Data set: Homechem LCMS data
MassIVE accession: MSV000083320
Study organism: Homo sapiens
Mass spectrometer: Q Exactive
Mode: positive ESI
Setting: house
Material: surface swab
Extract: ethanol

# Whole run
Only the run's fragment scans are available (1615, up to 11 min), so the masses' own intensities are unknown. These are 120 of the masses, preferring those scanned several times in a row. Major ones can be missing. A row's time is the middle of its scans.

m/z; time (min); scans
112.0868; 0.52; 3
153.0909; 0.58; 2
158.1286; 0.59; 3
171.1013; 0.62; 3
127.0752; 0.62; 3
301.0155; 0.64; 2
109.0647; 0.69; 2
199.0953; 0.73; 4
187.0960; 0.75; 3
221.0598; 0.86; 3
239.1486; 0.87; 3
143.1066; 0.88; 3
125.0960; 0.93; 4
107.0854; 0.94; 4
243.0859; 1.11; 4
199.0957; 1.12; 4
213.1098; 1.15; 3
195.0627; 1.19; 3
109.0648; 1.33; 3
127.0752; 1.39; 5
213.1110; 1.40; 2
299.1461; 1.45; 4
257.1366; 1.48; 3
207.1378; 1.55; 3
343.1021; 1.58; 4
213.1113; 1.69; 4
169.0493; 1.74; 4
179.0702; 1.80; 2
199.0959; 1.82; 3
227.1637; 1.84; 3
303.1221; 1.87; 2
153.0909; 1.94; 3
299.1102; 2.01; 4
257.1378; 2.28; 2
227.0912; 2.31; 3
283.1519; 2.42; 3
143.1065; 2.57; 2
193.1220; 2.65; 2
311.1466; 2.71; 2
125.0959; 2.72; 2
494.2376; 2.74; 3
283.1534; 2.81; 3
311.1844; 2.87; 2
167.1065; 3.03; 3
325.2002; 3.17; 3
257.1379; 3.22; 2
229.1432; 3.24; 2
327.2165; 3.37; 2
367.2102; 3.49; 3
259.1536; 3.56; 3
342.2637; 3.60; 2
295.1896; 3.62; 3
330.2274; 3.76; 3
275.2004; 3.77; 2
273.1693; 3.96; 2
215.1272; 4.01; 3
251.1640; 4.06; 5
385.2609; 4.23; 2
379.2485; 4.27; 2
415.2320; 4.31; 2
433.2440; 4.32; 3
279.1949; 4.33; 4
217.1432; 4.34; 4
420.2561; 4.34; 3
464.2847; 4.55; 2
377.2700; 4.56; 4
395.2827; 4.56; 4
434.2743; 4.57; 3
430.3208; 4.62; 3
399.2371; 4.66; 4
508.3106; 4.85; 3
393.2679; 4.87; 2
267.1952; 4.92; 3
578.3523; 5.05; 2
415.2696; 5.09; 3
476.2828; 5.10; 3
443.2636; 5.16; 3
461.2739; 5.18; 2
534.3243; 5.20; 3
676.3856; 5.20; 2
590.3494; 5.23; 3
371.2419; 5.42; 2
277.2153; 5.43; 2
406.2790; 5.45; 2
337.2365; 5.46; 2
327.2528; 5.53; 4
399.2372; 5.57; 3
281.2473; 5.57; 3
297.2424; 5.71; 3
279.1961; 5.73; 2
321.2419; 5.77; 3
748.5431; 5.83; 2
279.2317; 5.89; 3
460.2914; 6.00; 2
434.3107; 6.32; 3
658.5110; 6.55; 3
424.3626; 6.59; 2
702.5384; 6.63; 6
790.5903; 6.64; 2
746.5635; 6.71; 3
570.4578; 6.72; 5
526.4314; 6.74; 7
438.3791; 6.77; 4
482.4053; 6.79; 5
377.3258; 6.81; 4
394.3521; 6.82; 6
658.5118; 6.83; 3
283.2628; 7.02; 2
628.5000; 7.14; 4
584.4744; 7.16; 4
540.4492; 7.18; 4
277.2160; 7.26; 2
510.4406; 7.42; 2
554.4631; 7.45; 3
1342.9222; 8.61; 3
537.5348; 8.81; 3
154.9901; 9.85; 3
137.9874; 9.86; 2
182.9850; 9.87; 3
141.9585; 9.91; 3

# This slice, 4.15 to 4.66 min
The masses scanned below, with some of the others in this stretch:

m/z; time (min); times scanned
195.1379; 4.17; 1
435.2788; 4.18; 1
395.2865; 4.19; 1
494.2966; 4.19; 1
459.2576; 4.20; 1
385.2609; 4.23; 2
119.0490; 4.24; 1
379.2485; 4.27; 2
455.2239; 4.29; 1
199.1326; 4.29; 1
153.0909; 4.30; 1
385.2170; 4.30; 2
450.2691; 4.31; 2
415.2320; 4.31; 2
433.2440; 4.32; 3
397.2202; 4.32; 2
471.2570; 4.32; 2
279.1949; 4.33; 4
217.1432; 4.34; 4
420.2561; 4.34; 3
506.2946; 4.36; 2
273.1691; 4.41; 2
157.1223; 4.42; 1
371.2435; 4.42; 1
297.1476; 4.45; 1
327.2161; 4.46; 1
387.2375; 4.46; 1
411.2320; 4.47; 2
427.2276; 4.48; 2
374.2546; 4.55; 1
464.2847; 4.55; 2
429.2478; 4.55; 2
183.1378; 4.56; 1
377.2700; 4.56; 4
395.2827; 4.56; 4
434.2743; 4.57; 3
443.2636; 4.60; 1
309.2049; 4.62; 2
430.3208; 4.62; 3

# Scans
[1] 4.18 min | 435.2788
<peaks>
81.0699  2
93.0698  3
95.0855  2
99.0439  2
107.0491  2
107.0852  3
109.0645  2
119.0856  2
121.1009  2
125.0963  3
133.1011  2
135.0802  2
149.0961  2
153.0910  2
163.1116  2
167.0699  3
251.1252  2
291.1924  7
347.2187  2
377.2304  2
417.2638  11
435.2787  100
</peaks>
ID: Small ions: 163.1116 C11H15O+, 149.0961 C10H13O+, 133.1011 C10H13+, 121.1009 C9H13+, 119.0856 C9H11+, 109.0645 C7H9O+, 107.0852 C8H11+, 107.0491 C7H7O+, 99.0439 C5H7O2+, 95.0855 C7H11+, 93.0698 C7H9+, 81.0699 C6H9+.

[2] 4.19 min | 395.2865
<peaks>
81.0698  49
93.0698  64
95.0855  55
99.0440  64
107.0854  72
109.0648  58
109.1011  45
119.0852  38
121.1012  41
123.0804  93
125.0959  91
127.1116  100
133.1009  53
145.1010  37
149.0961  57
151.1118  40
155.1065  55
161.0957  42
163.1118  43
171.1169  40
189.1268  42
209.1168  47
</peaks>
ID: Small ions: 171.1169 C13H15+, 163.1118 C11H15O+, 155.1065 C9H15O2+, 151.1118 C10H15O+, 149.0961 C10H13O+, 145.1010 C11H13+, 133.1009 C10H13+, 127.1116 C8H15O+, 123.0804 C8H11O+, 121.1012 C9H13+, 119.0852 C9H11+, 109.1011 C8H13+, 109.0648 C7H9O+, 107.0854 C8H11+, 99.0440 C5H7O2+, 95.0855 C7H11+, 93.0698 C7H9+, 81.0698 C6H9+.

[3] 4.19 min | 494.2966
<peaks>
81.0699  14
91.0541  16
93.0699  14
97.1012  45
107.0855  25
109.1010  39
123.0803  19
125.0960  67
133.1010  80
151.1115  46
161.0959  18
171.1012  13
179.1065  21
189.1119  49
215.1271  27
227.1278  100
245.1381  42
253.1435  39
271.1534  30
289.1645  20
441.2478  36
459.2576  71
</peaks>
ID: Ion formula probably C23H44NO10+.
Assigned peaks:
  81.0699 = C6H9+
  91.0541 = C7H7+
  93.0699 = C7H9+
  97.1012 = C7H13+
  107.0855 = C8H11+
  109.1010 = C8H13+
  123.0803 = C8H11O+
  133.1010 = C10H13+
  151.1115 = C10H15O+
  161.0959 = C11H13O+
  171.1012 = C9H15O3+
  179.1065 = C11H15O2+
  189.1119 = C9H17O4+
  215.1271 = C11H19O4+
  227.1278 = C12H19O4+
  245.1381 = C12H21O5+
  253.1435 = C14H21O4+
  271.1534 = C14H23O5+
  289.1645 = C14H25O6+
  441.2478 = C23H37O8+
  459.2576 = C23H39O9+

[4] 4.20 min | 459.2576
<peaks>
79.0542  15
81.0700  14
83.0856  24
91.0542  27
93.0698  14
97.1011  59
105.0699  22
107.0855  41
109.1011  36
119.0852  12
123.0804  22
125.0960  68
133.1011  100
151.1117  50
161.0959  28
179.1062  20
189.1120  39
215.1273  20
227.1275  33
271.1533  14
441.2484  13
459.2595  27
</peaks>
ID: Ion formula probably C23H39O9+.
Assigned peaks:
  79.0542 = C6H7+
  81.0700 = C6H9+
  83.0856 = C6H11+
  91.0542 = C7H7+
  93.0698 = C7H9+
  97.1011 = C7H13+
  105.0699 = C8H9+
  107.0855 = C8H11+
  109.1011 = C8H13+
  119.0852 = C9H11+
  123.0804 = C8H11O+
  133.1011 = C10H13+
  151.1117 = C10H15O+
  161.0959 = C11H13O+
  179.1062 = C11H15O2+
  189.1120 = C9H17O4+
  215.1273 = C11H19O4+
  227.1275 = C12H19O4+
  271.1533 = C14H23O5+
  441.2484 = C23H37O8+
  459.2595 = precursor

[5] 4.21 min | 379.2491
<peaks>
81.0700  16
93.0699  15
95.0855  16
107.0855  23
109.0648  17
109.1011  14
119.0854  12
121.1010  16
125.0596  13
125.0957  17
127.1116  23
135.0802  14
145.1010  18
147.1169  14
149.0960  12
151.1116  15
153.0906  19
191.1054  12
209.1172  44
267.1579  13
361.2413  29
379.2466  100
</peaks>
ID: Likely formula C22H34O5 ([M+H]+, ion C22H35O5+).
Assigned peaks:
  81.0700 = C6H9+
  93.0699 = C7H9+
  95.0855 = C7H11+
  107.0855 = C8H11+
  109.0648 = C7H9O+
  109.1011 = C8H13+
  119.0854 = C9H11+
  121.1010 = C9H13+
  125.0596 = C7H9O2+
  127.1116 = C8H15O+
  145.1010 = C11H13+
  147.1169 = C11H15+
  149.0960 = C10H13O+
  151.1116 = C10H15O+
  153.0906 = C9H13O2+
  209.1172 = C12H17O3+
  267.1579 = C15H23O4+
  379.2466 = precursor

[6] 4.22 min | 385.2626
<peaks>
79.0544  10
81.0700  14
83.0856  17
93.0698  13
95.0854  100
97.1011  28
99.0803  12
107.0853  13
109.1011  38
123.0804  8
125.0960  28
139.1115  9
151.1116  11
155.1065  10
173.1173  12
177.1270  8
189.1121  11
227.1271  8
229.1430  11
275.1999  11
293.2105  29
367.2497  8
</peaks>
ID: Small ions: 173.1173 C9H17O3+, 155.1065 C9H15O2+, 151.1116 C10H15O+, 139.1115 C9H15O+, 123.0804 C8H11O+, 109.1011 C8H13+, 107.0853 C8H11+, 99.0803 C6H11O+, 97.1011 C7H13+, 95.0854 C7H11+, 93.0698 C7H9+, 83.0856 C6H11+, 81.0700 C6H9+, 79.0544 C6H7+. Candidate ion formulas, none certain: C19H37N4O2S+, score 0.14.

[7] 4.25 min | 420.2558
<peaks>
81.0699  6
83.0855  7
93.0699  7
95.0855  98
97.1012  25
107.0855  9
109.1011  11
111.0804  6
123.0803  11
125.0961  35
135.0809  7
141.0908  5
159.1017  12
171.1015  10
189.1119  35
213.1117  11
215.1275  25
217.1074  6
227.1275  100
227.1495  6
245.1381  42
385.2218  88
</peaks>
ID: Small ions: 171.1015 C9H15O3+, 159.1017 C8H15O3+, 141.0908 C8H13O2+, 123.0803 C8H11O+, 111.0804 C7H11O+, 109.1011 C8H13+, 107.0855 C8H11+, 97.1012 C7H13+, 95.0855 C7H11+, 93.0699 C7H9+, 83.0855 C6H11+, 81.0699 C6H9+.

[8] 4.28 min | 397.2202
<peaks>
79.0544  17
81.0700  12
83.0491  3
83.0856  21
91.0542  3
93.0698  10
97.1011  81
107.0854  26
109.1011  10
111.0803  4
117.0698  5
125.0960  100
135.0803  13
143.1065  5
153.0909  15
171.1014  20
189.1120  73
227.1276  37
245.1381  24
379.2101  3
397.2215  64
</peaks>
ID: Ion formula probably C21H33O7+. Another ion of the same compound would help confirm this.
Assigned peaks:
  79.0544 = C6H7+
  81.0700 = C6H9+
  83.0856 = C6H11+
  93.0698 = C7H9+
  97.1011 = C7H13+
  107.0854 = C8H11+
  109.1011 = C8H13+
  111.0803 = C7H11O+
  117.0698 = C9H9+
  143.1065 = C8H15O2+
  153.0909 = C9H13O2+
  171.1014 = C9H15O3+
  189.1120 = C9H17O4+
  227.1276 = C12H19O4+
  245.1381 = C12H21O5+
  397.2215 = precursor

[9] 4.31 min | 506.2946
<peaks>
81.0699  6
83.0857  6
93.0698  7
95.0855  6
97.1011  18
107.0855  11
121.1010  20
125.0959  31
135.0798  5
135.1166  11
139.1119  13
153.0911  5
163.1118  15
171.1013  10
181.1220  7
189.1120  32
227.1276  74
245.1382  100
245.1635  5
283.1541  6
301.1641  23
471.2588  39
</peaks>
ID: Ion formula probably C24H44NO10+.
Assigned peaks:
  81.0699 = C6H9+
  83.0857 = C6H11+
  93.0698 = C7H9+
  95.0855 = C7H11+
  97.1011 = C7H13+
  107.0855 = C8H11+
  121.1010 = C9H13+
  135.1166 = C10H15+
  139.1119 = C9H15O+
  153.0911 = C9H13O2+
  163.1118 = C11H15O+
  171.1013 = C9H15O3+
  181.1220 = C11H17O2+
  189.1120 = C9H17O4+
  227.1276 = C12H19O4+
  245.1382 = C12H21O5+
  283.1541 = C15H23O5+
  301.1641 = C15H25O6+
  471.2588 = C24H39O9+

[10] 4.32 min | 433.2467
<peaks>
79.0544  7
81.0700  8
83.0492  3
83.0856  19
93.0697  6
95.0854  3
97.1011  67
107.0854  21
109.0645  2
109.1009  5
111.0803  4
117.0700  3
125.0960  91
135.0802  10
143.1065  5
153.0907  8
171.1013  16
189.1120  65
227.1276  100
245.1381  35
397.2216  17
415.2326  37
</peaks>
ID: Reads as magnesium adduct ion (MgC18H39N3O5S+).

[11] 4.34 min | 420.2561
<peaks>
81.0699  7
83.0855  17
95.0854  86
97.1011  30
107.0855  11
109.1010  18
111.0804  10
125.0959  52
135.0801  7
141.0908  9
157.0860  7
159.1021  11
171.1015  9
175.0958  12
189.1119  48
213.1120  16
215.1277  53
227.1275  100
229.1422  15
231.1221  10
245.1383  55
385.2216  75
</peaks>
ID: Ion formula probably C20H38NO8+.
Assigned peaks:
  81.0699 = C6H9+
  83.0855 = C6H11+
  95.0854 = C7H11+
  97.1011 = C7H13+
  107.0855 = C8H11+
  109.1010 = C8H13+
  111.0804 = C7H11O+
  141.0908 = C8H13O2+
  157.0860 = C8H13O3+
  159.1021 = C8H15O3+
  171.1015 = C9H15O3+
  175.0958 = C8H15O4+
  189.1119 = C9H17O4+
  213.1120 = C11H17O4+
  215.1277 = C11H19O4+
  227.1275 = C12H19O4+
  229.1422 = C12H21O4+
  231.1221 = C11H19O5+
  245.1383 = C12H21O5+
  385.2216 = C20H33O7+

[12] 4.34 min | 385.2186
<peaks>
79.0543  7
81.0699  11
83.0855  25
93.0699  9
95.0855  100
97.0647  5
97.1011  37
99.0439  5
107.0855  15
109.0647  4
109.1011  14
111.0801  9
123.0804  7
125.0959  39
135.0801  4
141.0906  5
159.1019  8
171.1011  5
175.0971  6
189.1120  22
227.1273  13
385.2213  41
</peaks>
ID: Small ions: 159.1019 C8H15O3+, 141.0906 C8H13O2+, 123.0804 C8H11O+, 111.0801 C7H11O+, 109.1011 C8H13+, 107.0855 C8H11+, 97.1011 C7H13+, 97.0647 C6H9O+, 95.0855 C7H11+, 93.0699 C7H9+, 83.0855 C6H11+, 81.0699 C6H9+, 79.0543 C6H7+.

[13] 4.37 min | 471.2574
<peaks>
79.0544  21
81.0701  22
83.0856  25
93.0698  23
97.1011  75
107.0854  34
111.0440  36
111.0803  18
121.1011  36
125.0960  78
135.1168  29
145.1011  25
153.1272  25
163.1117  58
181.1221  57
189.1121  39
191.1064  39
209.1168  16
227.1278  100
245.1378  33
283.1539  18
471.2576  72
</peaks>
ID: Likely formula C24H38O9 ([M+H]+, ion C24H39O9+).
Assigned peaks:
  79.0544 = C6H7+
  81.0701 = C6H9+
  83.0856 = C6H11+
  93.0698 = C7H9+
  97.1011 = C7H13+
  107.0854 = C8H11+
  111.0440 = C6H7O2+
  111.0803 = C7H11O+
  121.1011 = C9H13+
  135.1168 = C10H15+
  145.1011 = C11H13+
  153.1272 = C10H17O+
  163.1117 = C11H15O+
  181.1221 = C11H17O2+
  189.1121 = C9H17O4+
  191.1064 = C12H15O2+
  209.1168 = C12H17O3+
  227.1278 = C12H19O4+
  245.1378 = C12H21O5+
  283.1539 = C15H23O5+
  471.2576 = precursor

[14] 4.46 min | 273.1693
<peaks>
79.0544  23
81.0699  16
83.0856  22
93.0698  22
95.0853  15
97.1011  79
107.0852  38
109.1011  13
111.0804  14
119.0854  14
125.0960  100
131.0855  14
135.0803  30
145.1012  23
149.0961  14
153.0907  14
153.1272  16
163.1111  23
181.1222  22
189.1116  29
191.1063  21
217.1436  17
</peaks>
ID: Ion formula probably C14H25O5+.
Assigned peaks:
  79.0544 = C6H7+
  81.0699 = C6H9+
  83.0856 = C6H11+
  93.0698 = C7H9+
  95.0853 = C7H11+
  97.1011 = C7H13+
  107.0852 = C8H11+
  109.1011 = C8H13+
  111.0804 = C7H11O+
  119.0854 = C9H11+
  131.0855 = C10H11+
  145.1012 = C11H13+
  149.0961 = C10H13O+
  153.0907 = C9H13O2+
  153.1272 = C10H17O+
  163.1111 = C11H15O+
  181.1222 = C11H17O2+
  189.1116 = C9H17O4+
  191.1063 = C12H15O2+
  217.1436 = C11H21O4+

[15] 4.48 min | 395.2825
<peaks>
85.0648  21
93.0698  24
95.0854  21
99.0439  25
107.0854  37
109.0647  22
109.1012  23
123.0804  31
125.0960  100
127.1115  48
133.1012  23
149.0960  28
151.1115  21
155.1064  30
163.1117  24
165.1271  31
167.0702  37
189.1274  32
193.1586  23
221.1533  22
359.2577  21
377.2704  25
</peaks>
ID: Small ions: 165.1271 C11H17O+, 163.1117 C11H15O+, 155.1064 C9H15O2+, 151.1115 C10H15O+, 149.0960 C10H13O+, 133.1012 C10H13+, 127.1115 C8H15O+, 123.0804 C8H11O+, 109.1012 C8H13+, 109.0647 C7H9O+, 107.0854 C8H11+, 99.0439 C5H7O2+, 95.0854 C7H11+, 93.0698 C7H9+, 85.0648 C5H9O+. Candidate ion formulas, none certain: C20H43O5S+, score 0.16.

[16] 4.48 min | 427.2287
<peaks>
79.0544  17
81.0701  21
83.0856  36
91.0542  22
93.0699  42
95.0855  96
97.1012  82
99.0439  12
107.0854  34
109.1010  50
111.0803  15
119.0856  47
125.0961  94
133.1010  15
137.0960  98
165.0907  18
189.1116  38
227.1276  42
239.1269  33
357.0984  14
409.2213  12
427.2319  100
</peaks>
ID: Ion formula probably C20H36NaO8+.
Assigned peaks:
  79.0544 = C6H7+
  81.0701 = C6H9+
  83.0856 = C6H11+
  91.0542 = C7H7+
  93.0699 = C7H9+
  95.0855 = C7H11+
  97.1012 = C7H13+
  99.0439 = C5H7O2+
  107.0854 = C8H11+
  109.1010 = C8H13+
  111.0803 = C7H11O+
  119.0856 = C9H11+
  133.1010 = C10H13+
  137.0960 = C9H13O+
  165.0907 = C10H13O2+
  189.1116 = C9H17O4+
  227.1276 = C12H19O4+
  239.1269 = C13H19O4+
  427.2319 = precursor

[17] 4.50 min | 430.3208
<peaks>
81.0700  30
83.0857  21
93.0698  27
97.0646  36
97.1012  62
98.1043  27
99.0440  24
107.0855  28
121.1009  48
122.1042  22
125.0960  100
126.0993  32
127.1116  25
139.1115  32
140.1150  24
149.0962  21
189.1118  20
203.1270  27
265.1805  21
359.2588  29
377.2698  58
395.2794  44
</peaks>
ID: Small ions: 149.0962 C10H13O+, 139.1115 C9H15O+, 127.1116 C8H15O+, 121.1009 C9H13+, 107.0855 C8H11+, 99.0440 C5H7O2+, 97.1012 C7H13+, 97.0646 C6H9O+, 93.0698 C7H9+, 83.0857 C6H11+, 81.0700 C6H9+.

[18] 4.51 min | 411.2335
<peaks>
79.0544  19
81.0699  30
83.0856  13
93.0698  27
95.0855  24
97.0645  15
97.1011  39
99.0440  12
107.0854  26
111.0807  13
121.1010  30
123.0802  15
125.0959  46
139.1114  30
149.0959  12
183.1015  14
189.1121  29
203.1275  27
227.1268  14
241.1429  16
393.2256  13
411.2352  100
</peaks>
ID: Small ions: 149.0959 C10H13O+, 139.1114 C9H15O+, 123.0802 C8H11O+, 121.1010 C9H13+, 111.0807 C7H11O+, 107.0854 C8H11+, 99.0440 C5H7O2+, 97.1011 C7H13+, 97.0645 C6H9O+, 95.0855 C7H11+, 93.0698 C7H9+, 83.0856 C6H11+, 81.0699 C6H9+, 79.0544 C6H7+. Candidate ion formulas, none certain: C20H36NaO7+, score 0.29.

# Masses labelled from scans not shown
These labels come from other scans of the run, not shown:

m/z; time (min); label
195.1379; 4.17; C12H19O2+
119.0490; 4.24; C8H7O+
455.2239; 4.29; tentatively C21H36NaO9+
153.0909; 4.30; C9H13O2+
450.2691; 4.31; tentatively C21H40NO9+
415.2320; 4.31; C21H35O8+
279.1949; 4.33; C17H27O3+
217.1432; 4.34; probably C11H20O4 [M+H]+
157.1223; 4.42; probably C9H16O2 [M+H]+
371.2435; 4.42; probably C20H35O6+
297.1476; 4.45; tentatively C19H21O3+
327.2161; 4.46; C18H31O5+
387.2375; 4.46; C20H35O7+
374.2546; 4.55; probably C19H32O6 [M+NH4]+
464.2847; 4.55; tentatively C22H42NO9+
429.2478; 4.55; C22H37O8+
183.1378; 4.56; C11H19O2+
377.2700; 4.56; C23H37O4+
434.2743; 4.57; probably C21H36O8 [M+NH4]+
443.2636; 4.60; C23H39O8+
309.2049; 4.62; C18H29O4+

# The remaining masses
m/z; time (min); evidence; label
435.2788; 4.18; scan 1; unknown
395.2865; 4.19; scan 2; unknown
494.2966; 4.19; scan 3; tentatively C23H44NO10+
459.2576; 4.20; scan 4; tentatively C23H39O9+
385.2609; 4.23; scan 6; unknown
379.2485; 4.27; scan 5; probably C22H34O5 [M+H]+
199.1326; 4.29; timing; probably [M+H-H2O]+ of the molecule that gives 217.1432 (C11H20O4)
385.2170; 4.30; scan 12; unknown
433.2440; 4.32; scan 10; probably a magnesium adduct ion
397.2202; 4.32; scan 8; tentatively C21H33O7+
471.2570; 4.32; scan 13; probably C24H38O9 [M+H]+
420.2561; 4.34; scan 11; tentatively C20H38NO8+
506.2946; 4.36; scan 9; tentatively C24H44NO10+
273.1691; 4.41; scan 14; tentatively C14H25O5+
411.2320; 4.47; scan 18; unknown
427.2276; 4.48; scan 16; tentatively C20H36NaO8+
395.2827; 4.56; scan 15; unknown
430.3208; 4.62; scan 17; unknown

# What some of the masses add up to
- At 4.34 min, 2 masses probably come from one molecule, C11H20O4: 217.1432 [M+H]+ and 199.1326 [M+H-H2O]+.